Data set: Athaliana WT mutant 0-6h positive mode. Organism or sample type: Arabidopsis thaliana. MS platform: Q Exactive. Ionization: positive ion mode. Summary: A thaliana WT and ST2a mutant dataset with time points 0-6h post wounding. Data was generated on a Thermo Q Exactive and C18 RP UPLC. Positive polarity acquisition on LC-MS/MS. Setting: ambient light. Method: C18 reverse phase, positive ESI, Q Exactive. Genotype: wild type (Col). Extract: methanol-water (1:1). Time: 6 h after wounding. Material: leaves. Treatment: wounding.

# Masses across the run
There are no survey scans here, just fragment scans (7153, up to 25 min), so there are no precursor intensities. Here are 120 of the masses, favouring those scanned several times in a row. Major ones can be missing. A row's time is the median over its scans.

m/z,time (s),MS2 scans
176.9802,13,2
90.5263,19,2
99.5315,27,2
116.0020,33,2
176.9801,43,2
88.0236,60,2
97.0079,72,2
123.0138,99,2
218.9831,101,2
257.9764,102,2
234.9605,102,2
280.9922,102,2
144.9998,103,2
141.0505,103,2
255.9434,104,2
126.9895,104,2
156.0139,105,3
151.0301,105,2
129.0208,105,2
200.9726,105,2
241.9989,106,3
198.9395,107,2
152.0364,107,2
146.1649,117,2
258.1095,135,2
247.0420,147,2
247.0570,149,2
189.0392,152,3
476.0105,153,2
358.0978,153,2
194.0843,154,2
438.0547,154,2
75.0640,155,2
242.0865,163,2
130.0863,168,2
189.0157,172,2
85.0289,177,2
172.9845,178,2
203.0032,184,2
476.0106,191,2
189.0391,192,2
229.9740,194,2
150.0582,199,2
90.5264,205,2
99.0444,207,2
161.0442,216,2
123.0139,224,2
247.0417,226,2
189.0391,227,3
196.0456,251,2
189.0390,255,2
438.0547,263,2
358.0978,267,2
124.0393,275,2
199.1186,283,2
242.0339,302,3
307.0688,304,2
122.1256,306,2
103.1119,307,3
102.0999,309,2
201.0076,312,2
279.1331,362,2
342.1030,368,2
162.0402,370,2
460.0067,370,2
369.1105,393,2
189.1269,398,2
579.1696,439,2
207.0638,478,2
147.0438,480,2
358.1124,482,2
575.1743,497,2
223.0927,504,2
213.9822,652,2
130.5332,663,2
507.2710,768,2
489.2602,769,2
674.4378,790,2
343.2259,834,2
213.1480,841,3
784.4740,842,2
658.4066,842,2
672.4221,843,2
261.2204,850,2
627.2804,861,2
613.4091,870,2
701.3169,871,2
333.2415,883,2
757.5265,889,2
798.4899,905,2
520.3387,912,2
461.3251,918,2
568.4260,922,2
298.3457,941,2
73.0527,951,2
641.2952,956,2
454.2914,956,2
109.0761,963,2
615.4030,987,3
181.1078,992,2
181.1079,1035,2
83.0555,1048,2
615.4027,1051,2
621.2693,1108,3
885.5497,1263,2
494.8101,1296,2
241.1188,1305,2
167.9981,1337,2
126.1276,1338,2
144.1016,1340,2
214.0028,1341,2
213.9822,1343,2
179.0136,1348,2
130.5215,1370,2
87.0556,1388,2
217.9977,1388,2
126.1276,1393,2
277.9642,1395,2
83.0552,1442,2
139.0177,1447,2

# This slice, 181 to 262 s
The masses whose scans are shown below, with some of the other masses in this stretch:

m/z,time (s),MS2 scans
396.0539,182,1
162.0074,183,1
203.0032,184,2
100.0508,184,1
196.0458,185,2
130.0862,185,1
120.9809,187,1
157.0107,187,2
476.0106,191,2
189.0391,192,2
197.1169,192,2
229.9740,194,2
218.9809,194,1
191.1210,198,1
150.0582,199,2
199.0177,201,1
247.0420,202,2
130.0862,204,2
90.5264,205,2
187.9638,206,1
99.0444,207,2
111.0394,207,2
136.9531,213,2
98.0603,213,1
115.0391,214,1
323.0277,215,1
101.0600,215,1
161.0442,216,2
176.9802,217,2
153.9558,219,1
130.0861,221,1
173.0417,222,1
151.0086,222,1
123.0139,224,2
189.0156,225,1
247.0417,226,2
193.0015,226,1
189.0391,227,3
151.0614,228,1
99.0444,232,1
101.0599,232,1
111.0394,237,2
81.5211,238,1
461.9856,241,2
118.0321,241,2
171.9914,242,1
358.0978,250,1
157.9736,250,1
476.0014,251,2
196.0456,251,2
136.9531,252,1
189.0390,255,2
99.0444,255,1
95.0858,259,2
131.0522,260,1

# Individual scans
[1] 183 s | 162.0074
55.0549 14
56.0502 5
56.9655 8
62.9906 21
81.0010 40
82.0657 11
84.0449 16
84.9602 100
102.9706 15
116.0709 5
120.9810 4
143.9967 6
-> Probably not a sample metabolite as such: calcium adduct ion, CaC3H8NO4+. Estimated probability 0.66.

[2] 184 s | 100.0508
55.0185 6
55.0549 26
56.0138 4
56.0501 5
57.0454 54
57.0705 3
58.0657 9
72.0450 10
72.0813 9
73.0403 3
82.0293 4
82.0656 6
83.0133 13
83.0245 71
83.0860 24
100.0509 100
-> Best ion formula, uncertain: C3H6N3O+. Estimated probability 0.80.
Peaks: 56.0138 = C2H2NO+ (CH4N2 lost) | 57.0454 = C2H5N2+ (HNCO lost) | 73.0403 = C2H5N2O+ (HCN lost) | 83.0245 = C3H3N2O+ (NH3 lost) | 100.0509 = C3H6N3O+ precursor

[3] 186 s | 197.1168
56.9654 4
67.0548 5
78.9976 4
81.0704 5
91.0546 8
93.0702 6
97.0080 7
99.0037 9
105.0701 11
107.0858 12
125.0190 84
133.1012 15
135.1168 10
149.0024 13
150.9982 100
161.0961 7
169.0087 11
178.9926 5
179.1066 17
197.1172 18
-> C11H17O3+; most likely C11H16O3 as [M+H]+. No structure assigned. Much of the strong signal is not assigned to this ion.

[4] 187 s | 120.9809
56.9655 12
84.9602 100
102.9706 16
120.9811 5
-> Likely inorganic or metal-containing ion. Estimated probability 0.80.

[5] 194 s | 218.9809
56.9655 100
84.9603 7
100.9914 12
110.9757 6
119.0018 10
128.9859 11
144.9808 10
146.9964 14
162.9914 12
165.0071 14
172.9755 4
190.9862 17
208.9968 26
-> Probably not a sample metabolite as such: calcium adduct ion, CaC5H7O7+. Estimated probability 0.85.

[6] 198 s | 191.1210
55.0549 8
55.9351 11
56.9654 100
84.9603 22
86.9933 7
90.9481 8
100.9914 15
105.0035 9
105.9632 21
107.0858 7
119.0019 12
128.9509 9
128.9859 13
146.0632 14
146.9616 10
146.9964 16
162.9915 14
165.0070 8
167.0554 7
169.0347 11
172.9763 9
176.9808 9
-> Neutral losses: C2H7N to 146.0632. By mass alone: 55.0549 C4H7+.

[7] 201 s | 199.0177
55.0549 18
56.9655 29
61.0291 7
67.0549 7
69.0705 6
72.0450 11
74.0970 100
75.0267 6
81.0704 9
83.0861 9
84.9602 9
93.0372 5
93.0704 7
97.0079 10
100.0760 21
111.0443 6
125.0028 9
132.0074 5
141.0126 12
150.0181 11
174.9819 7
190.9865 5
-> By mass alone: 111.0443 C6H7O2+, 72.0450 C3H6NO+, 67.0549 C5H7+, 61.0291 C2H5O2+, 55.0549 C4H7+.

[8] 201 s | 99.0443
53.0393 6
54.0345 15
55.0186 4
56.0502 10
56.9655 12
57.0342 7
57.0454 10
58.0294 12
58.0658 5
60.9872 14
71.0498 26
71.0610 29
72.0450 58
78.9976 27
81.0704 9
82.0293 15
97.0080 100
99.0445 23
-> Best ion formula, uncertain: C5H7O2+. A better scan would help confirm this. Much of the strong signal is not assigned to this ion.

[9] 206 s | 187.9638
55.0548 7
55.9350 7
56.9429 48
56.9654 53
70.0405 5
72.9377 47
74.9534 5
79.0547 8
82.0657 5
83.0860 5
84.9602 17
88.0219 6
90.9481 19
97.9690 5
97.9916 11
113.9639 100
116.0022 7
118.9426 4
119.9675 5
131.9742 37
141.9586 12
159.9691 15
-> Likely inorganic or metal-containing ion. Estimated probability 0.80.

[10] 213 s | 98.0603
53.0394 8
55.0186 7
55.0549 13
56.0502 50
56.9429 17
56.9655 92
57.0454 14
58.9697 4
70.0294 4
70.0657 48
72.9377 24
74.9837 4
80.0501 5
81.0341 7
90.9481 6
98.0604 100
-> Best ion formula, uncertain: C5H8NO+. A better scan would help confirm this.

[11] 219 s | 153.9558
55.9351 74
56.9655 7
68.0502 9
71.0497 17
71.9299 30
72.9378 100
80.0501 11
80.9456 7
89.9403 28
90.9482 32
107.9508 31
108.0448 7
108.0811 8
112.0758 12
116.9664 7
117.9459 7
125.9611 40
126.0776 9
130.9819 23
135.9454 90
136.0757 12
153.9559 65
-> Likely inorganic or metal-containing ion. Estimated probability 0.80.

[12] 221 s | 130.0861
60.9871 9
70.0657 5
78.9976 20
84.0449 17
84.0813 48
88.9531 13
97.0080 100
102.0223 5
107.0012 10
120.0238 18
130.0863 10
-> Best ion formula, uncertain: C6H12NO2+. Much of the strong signal is not assigned to this ion.

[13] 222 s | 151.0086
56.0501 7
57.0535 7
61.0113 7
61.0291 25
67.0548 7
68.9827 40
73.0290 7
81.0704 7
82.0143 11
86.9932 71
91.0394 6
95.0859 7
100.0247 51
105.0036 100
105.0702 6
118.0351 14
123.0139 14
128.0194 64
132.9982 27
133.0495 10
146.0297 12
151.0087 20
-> Probably not a sample metabolite as such: magnesium adduct ion, MgC3H6NO3Na+. A better scan would help confirm this. Estimated probability 0.80.

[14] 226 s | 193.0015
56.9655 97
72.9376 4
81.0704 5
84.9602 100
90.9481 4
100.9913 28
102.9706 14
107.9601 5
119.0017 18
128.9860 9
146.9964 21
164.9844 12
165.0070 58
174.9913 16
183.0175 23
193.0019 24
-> Probably not a sample metabolite as such: calcium adduct ion, CaC4H9O6+. Estimated probability 0.77.

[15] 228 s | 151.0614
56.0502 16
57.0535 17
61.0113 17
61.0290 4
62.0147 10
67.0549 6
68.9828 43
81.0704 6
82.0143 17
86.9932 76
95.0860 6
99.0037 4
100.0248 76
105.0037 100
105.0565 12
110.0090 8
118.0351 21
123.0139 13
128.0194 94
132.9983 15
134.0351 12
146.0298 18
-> Best ion formula, uncertain: C5H12NO2S+. What was isolated is the M+1 isotope of that ion.

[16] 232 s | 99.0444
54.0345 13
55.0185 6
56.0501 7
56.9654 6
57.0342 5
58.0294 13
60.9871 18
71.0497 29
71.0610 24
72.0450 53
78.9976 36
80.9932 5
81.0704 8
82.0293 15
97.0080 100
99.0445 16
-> Neutral losses: CO to 71.0497. By mass alone: 71.0497 C4H7O+, 58.0294 C2H4NO+, 55.0185 C3H3O+, 54.0345 C3H4N+.

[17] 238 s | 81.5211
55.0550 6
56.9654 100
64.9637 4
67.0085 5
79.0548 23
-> No confident match or formula.

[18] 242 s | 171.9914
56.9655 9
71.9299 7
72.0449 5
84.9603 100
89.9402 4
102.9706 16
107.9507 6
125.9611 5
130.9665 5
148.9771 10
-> Likely inorganic or metal-containing ion. Estimated probability 0.80.

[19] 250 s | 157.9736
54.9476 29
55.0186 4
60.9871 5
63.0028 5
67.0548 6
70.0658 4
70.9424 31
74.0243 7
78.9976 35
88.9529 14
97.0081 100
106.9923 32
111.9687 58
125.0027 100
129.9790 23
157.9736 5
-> Neutral losses: CO to 129.9790, CH2O2 to 111.9687.

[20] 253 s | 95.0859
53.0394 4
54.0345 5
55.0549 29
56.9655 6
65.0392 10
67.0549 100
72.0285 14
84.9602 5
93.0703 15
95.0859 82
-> Best ion formula, uncertain: C7H11+. Estimated probability 0.90.
Peaks: 53.0394 = C4H5+ (C3H6 lost) | 55.0549 = C4H7+ (C3H4 lost) | 65.0392 = C5H5+ (C2H6 lost) | 67.0549 = C5H7+ (C2H4 lost) | 95.0859 = C7H11+ precursor

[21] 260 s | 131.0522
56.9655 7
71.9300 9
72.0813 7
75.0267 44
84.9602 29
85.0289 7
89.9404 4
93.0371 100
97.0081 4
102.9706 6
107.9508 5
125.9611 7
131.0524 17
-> Composition C6H11OS+; not identified further. A better scan would help confirm this. Estimated probability 0.91.
Peaks: 75.0267 = C3H7S+ (C3H4O lost) | 93.0371 = C3H9OS+ (C3H2 lost) | 131.0524 = C6H11OS+ precursor

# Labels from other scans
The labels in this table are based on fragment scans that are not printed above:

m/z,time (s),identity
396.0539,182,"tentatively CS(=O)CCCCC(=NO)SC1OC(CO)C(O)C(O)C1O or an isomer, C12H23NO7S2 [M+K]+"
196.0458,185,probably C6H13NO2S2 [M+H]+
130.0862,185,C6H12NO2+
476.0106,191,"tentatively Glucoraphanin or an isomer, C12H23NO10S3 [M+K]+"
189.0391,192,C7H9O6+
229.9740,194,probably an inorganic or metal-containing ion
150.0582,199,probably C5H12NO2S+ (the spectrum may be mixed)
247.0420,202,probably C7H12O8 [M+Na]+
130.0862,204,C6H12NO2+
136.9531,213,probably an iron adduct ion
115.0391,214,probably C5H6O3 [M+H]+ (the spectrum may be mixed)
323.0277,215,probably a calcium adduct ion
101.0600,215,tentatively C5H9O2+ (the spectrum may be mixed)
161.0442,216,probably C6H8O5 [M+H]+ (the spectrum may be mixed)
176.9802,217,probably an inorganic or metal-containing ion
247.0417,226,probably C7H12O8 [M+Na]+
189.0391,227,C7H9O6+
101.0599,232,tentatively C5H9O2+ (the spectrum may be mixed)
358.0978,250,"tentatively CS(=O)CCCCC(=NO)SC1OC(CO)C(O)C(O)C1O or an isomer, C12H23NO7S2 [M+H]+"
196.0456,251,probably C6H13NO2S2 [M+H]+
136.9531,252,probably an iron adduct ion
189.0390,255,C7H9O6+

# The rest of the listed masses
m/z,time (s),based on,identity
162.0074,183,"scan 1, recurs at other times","probably a calcium adduct ion (perhaps background, or a peak's tail)"
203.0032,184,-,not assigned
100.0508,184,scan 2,tentatively C3H6N3O+
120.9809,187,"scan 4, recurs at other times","probably an inorganic or metal-containing ion (perhaps background, or a peak's tail)"
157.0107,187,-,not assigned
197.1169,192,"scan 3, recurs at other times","probably C11H16O3 [M+H]+ (the spectrum may be mixed) (perhaps background, or a peak's tail)"
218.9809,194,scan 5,probably a calcium adduct ion
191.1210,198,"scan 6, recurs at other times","not assigned (perhaps background, or a peak's tail)"
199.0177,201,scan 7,not assigned
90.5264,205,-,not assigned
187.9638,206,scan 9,probably an inorganic or metal-containing ion
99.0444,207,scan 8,tentatively C5H7O2+ (the spectrum may be mixed)
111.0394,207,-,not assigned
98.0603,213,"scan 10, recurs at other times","tentatively C5H8NO+ (perhaps background, or a peak's tail)"
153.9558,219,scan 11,probably an inorganic or metal-containing ion
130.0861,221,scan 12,tentatively C6H12NO2+ (the spectrum may be mixed)
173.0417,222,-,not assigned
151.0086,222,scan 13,probably a magnesium adduct ion
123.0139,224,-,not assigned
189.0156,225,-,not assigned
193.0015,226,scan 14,probably a calcium adduct ion
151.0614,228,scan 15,perhaps an isotope peak of C5H12NO2S+
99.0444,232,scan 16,not assigned
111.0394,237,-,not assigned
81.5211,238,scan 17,not assigned
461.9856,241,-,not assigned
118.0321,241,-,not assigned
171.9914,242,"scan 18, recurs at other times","probably an inorganic or metal-containing ion (perhaps background, or a peak's tail)"
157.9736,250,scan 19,not assigned
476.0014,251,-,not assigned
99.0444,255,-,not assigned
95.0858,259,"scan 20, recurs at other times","tentatively C7H11+ (perhaps background, or a peak's tail)"
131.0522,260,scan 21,probably C6H11OS+